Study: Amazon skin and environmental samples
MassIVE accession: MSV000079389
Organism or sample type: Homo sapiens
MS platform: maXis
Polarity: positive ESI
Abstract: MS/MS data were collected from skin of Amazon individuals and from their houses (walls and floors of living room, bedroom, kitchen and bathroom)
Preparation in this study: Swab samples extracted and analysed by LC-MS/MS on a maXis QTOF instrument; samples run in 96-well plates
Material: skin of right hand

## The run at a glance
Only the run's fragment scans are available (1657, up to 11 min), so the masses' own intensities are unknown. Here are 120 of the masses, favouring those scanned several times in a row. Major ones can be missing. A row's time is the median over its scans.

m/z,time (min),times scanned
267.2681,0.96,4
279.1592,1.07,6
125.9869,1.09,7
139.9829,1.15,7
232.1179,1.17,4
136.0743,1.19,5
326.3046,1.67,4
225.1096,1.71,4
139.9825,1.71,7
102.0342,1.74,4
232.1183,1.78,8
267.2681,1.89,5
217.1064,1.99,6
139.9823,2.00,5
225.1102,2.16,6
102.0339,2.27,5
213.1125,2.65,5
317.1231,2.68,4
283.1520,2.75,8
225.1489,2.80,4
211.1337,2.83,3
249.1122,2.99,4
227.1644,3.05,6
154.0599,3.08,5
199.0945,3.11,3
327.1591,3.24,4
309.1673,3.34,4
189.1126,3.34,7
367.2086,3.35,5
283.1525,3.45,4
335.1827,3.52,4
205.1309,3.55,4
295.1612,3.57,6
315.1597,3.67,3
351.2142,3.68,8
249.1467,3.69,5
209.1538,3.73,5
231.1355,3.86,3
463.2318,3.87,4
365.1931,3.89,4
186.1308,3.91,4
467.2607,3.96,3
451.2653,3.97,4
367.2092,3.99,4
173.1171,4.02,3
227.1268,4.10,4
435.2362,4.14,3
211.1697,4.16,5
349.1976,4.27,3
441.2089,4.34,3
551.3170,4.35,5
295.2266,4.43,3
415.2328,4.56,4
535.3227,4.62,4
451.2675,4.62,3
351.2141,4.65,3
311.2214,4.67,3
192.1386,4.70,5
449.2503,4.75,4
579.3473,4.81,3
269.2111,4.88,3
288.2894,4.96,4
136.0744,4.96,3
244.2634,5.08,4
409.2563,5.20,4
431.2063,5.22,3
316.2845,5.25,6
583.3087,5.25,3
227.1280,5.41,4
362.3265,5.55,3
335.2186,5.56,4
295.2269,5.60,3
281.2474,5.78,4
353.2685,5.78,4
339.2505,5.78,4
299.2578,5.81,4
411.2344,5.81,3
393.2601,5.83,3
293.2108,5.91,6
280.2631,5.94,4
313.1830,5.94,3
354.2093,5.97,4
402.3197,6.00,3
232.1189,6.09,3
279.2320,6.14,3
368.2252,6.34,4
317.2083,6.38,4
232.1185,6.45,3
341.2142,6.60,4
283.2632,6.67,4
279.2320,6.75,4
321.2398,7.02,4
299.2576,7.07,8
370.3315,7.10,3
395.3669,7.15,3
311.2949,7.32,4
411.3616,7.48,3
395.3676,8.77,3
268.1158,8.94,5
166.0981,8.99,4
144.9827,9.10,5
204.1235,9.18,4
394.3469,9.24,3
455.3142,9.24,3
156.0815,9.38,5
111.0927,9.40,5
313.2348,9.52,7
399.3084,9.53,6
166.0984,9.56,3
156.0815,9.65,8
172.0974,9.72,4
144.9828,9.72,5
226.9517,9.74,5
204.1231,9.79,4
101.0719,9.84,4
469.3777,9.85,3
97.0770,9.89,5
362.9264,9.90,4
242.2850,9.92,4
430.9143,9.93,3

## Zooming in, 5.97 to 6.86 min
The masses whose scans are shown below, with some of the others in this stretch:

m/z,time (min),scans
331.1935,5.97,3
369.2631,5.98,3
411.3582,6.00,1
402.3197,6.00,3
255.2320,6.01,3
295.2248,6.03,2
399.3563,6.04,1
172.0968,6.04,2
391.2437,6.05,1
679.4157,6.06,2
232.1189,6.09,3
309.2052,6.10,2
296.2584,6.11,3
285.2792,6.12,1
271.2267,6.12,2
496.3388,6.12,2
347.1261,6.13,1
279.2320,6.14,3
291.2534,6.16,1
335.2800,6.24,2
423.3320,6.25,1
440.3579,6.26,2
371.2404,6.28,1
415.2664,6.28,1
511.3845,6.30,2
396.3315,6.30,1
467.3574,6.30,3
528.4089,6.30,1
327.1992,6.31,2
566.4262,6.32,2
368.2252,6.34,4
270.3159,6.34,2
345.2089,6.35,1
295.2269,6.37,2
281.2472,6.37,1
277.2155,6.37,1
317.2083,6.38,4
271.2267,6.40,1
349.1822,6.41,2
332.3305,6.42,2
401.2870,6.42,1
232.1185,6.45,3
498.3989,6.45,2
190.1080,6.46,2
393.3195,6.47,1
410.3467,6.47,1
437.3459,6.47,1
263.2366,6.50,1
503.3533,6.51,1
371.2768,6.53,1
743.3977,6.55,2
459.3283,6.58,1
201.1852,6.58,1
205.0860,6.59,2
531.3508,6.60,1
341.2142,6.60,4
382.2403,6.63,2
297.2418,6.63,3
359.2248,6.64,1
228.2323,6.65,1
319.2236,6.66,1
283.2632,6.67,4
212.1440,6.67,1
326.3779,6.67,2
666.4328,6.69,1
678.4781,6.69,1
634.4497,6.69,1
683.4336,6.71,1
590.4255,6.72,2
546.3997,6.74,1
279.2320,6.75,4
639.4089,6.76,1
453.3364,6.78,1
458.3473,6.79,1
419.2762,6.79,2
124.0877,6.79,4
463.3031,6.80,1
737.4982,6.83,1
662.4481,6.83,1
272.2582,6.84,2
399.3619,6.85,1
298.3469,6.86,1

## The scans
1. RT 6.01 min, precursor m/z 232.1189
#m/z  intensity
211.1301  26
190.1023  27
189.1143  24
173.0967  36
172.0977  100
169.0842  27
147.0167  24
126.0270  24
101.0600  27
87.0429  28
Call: Ion formula C10H18NO5+; adduct and structure open. This scan alone may not settle the call.

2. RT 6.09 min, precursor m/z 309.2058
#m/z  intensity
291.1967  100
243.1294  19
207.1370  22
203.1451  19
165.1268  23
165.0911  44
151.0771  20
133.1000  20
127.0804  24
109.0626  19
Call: Tentative composition C18H29O4+. Some main peaks are unassigned, so the spectrum may be mixed.

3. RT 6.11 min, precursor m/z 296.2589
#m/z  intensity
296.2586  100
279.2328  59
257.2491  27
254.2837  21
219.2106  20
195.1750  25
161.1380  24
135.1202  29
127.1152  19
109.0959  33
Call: Ion formula C18H34NO2+; adduct and structure open. Some main peaks are unassigned, so the spectrum may be mixed.

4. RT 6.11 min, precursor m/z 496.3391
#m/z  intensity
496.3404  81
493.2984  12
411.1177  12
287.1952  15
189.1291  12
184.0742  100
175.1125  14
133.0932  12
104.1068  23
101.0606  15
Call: LPC 16:0, C24H50NO7P, [M+H]+; lysophosphatidylcholine by its class-specific fragments. The spectrum gives chain length, not branching or attachment site.
Peak assignments: m/z 101.0606 C5H9O2+ | m/z 104.1068 C5H14NO+ | m/z 175.1125 C12H15O+ | m/z 184.0742 C5H15NO4P+ | m/z 496.3404 C24H51NO7P+ precursor

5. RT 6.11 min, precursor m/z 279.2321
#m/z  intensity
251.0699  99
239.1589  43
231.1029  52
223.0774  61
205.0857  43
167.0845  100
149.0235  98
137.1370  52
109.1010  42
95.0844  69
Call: Low-mass fragments fit 109.1010 C8H13+.

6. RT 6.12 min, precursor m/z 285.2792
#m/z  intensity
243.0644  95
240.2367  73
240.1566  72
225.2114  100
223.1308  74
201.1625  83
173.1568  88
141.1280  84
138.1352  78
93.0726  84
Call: Low-mass fragments fit 141.1280 C9H17O+.

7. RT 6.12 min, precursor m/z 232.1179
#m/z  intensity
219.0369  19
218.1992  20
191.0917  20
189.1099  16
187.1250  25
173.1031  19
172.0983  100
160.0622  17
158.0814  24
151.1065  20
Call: Tentative composition C10H18NO5+. This scan alone may not settle the call.

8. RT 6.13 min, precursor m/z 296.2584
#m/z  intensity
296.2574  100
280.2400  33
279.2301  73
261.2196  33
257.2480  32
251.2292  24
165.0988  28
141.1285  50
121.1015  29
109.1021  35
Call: Ion formula C18H34NO2+; adduct and structure open.

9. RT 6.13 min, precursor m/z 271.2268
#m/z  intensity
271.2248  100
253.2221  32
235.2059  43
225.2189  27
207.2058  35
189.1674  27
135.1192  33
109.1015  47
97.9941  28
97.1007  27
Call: Tentative composition C16H31O3+.

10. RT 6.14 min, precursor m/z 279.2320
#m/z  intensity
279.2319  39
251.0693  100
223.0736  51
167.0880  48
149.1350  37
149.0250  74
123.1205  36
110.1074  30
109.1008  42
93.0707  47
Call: Tentative composition C18H31O2+. Some main peaks are unassigned, so the spectrum may be mixed.

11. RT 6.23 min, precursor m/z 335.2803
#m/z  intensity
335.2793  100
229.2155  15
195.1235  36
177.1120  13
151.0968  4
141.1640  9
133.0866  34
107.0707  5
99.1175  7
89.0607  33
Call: [M+H]+ of C18H38O5; a weak lead is 2-[2-[2-(2-decoxyethoxy)ethoxy]ethoxy]ethanol, CCCCCCCCCCOCCOCCOCCOCCO or something close to it. Estimated probability 0.53. Class: Organooxygen compounds.
Peak assignments: m/z 99.1175 C7H15+ | m/z 107.0707 C4H11O3+ | m/z 141.1640 C10H21+ | m/z 151.0968 C6H15O4+ | m/z 195.1235 C8H19O5+ | m/z 229.2155 C14H29O2+ | m/z 335.2793 C18H39O5+ precursor

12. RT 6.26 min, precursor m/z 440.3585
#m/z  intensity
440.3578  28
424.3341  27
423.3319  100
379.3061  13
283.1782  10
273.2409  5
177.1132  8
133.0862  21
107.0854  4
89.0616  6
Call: [M+NH4]+ of C22H46O7; a weak lead is CCCCCCCCCCOCCOCCOCCOCCOCCOCCO or something close to it. Estimated probability 0.58. Class: Organooxygen compounds.
Peak assignments: m/z 133.0862 C6H13O3+ | m/z 177.1132 C8H17O4+ | m/z 379.3061 C20H43O6+ | m/z 423.3319 C22H47O7+ | m/z 440.3578 C22H50NO7+ precursor

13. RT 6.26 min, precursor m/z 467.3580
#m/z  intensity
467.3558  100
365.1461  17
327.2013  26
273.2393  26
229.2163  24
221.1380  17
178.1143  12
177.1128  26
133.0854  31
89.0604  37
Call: Tentative composition C24H51O8+.

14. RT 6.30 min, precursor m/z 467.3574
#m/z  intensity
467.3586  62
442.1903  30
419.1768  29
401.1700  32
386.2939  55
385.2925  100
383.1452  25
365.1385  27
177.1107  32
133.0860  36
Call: Ion formula C24H51O8+; adduct and structure open. This scan alone may not settle the call. Some main peaks are unassigned, so the spectrum may be mixed.

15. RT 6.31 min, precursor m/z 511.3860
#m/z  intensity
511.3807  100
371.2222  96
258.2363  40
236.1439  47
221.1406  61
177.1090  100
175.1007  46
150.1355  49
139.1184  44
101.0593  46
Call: Tentative composition C26H55O9+. This scan alone may not settle the call. Some main peaks are unassigned, so the spectrum may be mixed.

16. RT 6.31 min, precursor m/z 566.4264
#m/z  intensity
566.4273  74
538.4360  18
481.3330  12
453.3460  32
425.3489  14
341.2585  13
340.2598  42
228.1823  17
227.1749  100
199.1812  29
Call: Tentative composition C30H56N5O5+. Estimated probability 0.57.
Peak assignments: m/z 199.1812 C11H23N2O+ | m/z 227.1749 C12H23N2O2+ | m/z 228.1823 C10H22N5O+ | m/z 340.2598 C18H34N3O3+ | m/z 425.3489 C23H45N4O3+ | m/z 538.4360 C29H56N5O4+ | m/z 566.4273 C30H56N5O5+ precursor
Chance of each structure for C30H55N5O5 [M+H]+: CC(C)CC1NC(=O)C(CC(C)C)NC(=O)C(CC(C)C)NC(=O)C(CC(C)C)NC(=O)C(CC(C)C)NC1=O: 19% | Viscumamide, CCC(C)C1NC(=O)C(CC(C)C)NC(=O)C(C(C)CC)NC(=O)C(CC(C)C)NC(=O)C(CC(C)C)NC1=O: 12% | Cyclo-(L-Ile-Leu-Leu-Leu-Leu), CCC(C)C1NC(=O)C(CC(C)C)NC(=O)C(CC(C)C)NC(=O)C(CC(C)C)NC(=O)C(CC(C)C)NC1=O: 8% | Clavatustide C, CCC(C)C1NC(=O)C(CC(C)C)NC(=O)C(CC(C)C)NC(=O)C(CC(C)C)NC(=O)C(C(C)CC)NC1=O: 6% | not listed: 55%

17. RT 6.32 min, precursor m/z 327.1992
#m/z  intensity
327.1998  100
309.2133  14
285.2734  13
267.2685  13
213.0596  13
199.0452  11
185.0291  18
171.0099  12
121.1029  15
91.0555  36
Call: Tentative composition C18H31O3S+. This scan alone may not settle the call.

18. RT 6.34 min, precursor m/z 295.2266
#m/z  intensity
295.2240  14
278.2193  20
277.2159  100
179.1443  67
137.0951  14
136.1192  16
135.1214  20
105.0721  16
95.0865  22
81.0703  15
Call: Ion formula C18H31O3+; adduct and structure open.

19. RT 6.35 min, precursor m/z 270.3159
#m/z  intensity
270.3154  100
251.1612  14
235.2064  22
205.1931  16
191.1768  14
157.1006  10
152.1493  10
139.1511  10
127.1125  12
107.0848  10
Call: Tentative composition C18H40N+.

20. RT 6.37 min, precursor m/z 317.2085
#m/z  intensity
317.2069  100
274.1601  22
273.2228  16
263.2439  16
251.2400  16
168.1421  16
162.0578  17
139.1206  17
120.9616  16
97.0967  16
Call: Ion formula C18H30NaO3+; adduct and structure open. Another ion of the same compound would help confirm this. Some main peaks are unassigned, so the spectrum may be mixed.

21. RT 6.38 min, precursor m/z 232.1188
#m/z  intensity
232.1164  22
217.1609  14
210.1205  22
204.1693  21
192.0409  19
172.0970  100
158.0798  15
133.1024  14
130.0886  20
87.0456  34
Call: Tentative composition C10H18NO5+.

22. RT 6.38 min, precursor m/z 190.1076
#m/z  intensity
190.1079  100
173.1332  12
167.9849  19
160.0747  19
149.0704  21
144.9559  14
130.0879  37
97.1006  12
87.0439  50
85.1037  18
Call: Tentative composition C8H16NO4+.

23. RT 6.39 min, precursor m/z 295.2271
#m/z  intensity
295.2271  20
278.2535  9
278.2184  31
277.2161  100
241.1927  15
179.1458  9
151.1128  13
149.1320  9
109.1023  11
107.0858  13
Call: Ion formula C18H31O3+; adduct and structure open. Estimated probability 1.00.
Peak assignments: m/z 107.0858 C8H11+ | m/z 149.1320 C11H17+ | m/z 151.1128 C10H15O+ | m/z 277.2161 C18H29O2+ | m/z 295.2271 C18H31O3+ precursor

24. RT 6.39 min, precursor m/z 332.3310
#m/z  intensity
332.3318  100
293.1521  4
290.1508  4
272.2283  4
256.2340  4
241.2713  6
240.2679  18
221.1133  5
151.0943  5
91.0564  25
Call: Tentative composition C23H42N+.

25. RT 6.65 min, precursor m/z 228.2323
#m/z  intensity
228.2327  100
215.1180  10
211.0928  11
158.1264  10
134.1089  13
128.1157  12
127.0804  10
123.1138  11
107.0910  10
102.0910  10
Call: Tentative composition C14H30NO+. This scan alone may not settle the call.

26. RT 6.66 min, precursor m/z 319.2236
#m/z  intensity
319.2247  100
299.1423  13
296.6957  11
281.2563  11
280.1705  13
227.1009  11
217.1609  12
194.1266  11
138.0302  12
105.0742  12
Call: No confident match or formula.

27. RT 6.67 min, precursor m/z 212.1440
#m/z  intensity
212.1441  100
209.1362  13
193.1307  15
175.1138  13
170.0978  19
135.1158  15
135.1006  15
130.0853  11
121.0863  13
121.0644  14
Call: Tentative composition C15H18N+. This scan alone may not settle the call.

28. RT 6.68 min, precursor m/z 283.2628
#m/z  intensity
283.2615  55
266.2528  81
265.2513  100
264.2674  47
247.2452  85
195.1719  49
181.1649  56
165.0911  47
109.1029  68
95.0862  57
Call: Ion formula C18H35O2+; adduct and structure open. Some main peaks are unassigned, so the spectrum may be mixed.

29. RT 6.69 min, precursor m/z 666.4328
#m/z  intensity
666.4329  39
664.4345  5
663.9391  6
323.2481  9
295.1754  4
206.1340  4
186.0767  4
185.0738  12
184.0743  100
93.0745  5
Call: Tentative composition C33H65NO10P+. Estimated probability 0.57.
Peak assignments: m/z 184.0743 C5H15NO4P+ | m/z 295.1754 C13H27O7+ | m/z 666.4329 C33H65NO10P+ precursor

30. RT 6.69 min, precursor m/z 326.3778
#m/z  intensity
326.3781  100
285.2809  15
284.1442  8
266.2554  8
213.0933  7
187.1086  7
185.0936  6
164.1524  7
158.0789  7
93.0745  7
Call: Tentative composition C22H48N+.

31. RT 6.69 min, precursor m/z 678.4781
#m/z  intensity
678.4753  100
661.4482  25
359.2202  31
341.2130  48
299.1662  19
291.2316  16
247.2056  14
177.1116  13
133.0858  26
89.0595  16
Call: Tentative composition C35H68NO11+. Estimated probability 0.57.
Peak assignments: m/z 89.0595 C4H9O2+ | m/z 133.0858 C6H13O3+ | m/z 177.1116 C8H17O4+ | m/z 247.2056 C17H27O+ | m/z 291.2316 C19H31O2+ | m/z 299.1662 C22H21N+• | m/z 341.2130 C22H29O3+ | m/z 359.2202 C22H31O4+ | m/z 661.4482 C35H65O11+ | m/z 678.4753 C35H68NO11+ precursor

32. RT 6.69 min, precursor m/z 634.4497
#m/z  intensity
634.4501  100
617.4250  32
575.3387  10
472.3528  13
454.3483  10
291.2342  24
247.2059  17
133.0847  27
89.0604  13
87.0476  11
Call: Ion formula C33H64NO10+; adduct and structure open. This scan alone may not settle the call.

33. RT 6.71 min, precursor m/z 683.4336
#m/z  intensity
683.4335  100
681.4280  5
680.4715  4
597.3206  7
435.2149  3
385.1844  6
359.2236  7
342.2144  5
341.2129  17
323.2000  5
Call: Tentative composition C35H64NaO11+. Another ion of the same compound would help confirm this.

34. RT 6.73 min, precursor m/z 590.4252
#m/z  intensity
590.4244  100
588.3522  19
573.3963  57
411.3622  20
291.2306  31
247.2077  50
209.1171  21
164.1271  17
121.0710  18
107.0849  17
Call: Tentative composition C31H60NO9+.

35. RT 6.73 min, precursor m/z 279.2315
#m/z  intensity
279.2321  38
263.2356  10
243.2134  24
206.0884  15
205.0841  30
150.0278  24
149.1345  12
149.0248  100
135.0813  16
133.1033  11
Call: Tentative composition C18H31O2+. Some main peaks are unassigned, so the spectrum may be mixed.

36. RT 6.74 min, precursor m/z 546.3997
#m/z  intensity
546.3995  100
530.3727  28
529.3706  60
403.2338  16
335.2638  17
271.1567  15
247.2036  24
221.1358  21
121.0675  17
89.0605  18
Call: Tentative composition C29H56NO8+. This scan alone may not settle the call.

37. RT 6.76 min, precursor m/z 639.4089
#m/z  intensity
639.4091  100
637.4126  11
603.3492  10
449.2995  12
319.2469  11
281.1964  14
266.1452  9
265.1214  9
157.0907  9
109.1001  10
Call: Tentative composition C33H60NaO10+. This scan alone may not settle the call.

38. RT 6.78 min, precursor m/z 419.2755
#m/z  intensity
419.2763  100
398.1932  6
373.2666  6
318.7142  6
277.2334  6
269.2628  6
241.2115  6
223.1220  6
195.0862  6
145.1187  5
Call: Tentative composition C23H40NaO5+. Another ion of the same compound would help confirm this.

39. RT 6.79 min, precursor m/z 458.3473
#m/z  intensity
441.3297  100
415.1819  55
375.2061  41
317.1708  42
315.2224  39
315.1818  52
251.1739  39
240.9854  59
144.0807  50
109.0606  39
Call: Tentative composition C25H48NO6+. This scan alone may not settle the call. Some main peaks are unassigned, so the spectrum may be mixed.

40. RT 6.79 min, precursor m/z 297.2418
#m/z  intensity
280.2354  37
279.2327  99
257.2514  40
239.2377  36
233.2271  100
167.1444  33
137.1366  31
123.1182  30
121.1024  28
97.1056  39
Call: Tentative composition C18H33O3+.

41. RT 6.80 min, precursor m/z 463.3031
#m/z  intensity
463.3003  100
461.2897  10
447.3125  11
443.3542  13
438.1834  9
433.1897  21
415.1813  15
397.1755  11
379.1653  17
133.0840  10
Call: Tentative composition C25H44NaO6+. Another ion of the same compound would help confirm this.

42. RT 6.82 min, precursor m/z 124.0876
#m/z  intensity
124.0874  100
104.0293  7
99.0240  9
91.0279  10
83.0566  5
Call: Tentative composition C6H10N3+. This scan alone may not settle the call.

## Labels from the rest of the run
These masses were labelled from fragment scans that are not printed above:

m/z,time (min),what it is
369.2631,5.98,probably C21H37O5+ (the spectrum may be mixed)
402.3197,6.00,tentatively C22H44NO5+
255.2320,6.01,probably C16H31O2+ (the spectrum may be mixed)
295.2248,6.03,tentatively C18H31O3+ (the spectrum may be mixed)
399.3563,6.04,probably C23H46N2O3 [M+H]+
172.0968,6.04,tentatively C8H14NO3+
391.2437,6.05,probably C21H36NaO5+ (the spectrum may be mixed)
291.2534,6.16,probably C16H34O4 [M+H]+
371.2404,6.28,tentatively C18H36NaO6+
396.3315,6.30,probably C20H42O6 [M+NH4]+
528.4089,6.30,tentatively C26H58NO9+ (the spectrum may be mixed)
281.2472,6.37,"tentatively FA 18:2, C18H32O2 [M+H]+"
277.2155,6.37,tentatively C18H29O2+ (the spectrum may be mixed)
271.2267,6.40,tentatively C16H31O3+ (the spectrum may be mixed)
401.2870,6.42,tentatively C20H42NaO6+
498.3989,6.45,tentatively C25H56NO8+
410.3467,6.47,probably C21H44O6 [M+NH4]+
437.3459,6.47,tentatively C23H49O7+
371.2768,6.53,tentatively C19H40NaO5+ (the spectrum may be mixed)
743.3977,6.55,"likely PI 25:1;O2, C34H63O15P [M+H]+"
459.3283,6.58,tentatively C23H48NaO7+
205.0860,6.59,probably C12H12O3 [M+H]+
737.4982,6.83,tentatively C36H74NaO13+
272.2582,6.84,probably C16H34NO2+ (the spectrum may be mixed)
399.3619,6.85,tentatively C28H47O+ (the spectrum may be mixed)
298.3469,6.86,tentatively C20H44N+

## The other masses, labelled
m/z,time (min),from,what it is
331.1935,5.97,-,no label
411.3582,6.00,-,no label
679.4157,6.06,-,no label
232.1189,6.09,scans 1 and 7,probably C10H18NO5+
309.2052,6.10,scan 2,tentatively C18H29O4+ (the spectrum may be mixed)
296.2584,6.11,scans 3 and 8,probably C18H34NO2+ (the spectrum may be mixed)
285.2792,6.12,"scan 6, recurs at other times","no label (perhaps background, or a peak's tail)"
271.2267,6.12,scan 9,tentatively C16H31O3+
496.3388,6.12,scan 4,"LPC 16:0, C24H50NO7P [M+H]+"
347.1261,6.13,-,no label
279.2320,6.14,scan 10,tentatively C18H31O2+ (the spectrum may be mixed)
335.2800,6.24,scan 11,"tentatively 2-[2-[2-(2-decoxyethoxy)ethoxy]ethoxy]ethanol or an isomer, C18H38O5 [M+H]+, usually a lab contaminant"
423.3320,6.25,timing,"probably [M+H]+ of the molecule that gives 440.3579 (tentatively CCCCCCCCCCOCCOCCOCCOCCOCCOCCO or an isomer), usually a lab contaminant"
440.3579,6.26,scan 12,"tentatively CCCCCCCCCCOCCOCCOCCOCCOCCOCCO or an isomer, C22H46O7 [M+NH4]+, usually a lab contaminant"
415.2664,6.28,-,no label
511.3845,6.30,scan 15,tentatively C26H55O9+ (the spectrum may be mixed)
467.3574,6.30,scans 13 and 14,tentatively C24H51O8+
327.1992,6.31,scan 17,tentatively C18H31O3S+
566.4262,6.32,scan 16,tentatively C30H56N5O5+
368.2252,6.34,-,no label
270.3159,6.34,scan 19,tentatively C18H40N+
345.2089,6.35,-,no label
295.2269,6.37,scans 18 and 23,probably C18H31O3+
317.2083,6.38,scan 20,probably C18H30NaO3+ (the spectrum may be mixed)
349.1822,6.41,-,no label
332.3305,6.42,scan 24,tentatively C23H42N+
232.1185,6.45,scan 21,tentatively C10H18NO5+
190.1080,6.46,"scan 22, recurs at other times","tentatively C8H16NO4+ (perhaps background, or a peak's tail)"
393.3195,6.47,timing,probably [M+H]+ of the molecule that gives 410.3467 (C21H44O6)
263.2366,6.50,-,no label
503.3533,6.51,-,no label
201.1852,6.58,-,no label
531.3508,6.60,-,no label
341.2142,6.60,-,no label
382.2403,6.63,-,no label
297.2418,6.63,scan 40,tentatively C18H33O3+
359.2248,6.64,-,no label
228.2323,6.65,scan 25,tentatively C14H30NO+
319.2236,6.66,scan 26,no label
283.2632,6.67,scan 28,probably C18H35O2+ (the spectrum may be mixed)
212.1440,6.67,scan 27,tentatively C15H18N+
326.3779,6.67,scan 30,tentatively C22H48N+
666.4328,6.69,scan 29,tentatively C33H65NO10P+
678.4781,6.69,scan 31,tentatively C35H68NO11+
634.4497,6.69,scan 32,probably C33H64NO10+
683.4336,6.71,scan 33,tentatively C35H64NaO11+
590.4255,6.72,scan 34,tentatively C31H60NO9+
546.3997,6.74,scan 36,tentatively C29H56NO8+
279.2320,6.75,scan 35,tentatively C18H31O2+ (the spectrum may be mixed)
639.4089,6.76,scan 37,tentatively C33H60NaO10+
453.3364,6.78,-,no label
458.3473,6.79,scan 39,tentatively C25H48NO6+ (the spectrum may be mixed)
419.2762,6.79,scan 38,tentatively C23H40NaO5+
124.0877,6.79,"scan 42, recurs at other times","tentatively C6H10N3+ (perhaps background, or a peak's tail)"
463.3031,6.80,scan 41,tentatively C25H44NaO6+
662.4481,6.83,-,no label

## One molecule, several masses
- At 6.26 min, 2 masses probably come from one molecule, tentatively CCCCCCCCCCOCCOCCOCCOCCOCCOCCO or an isomer (C22H46O7), usually a lab contaminant: 440.3579 [M+NH4]+ and 423.3320 [M+H]+.
- At 6.47 min, 2 masses probably come from one molecule, C21H44O6: 410.3467 [M+NH4]+ and 393.3195 [M+H]+.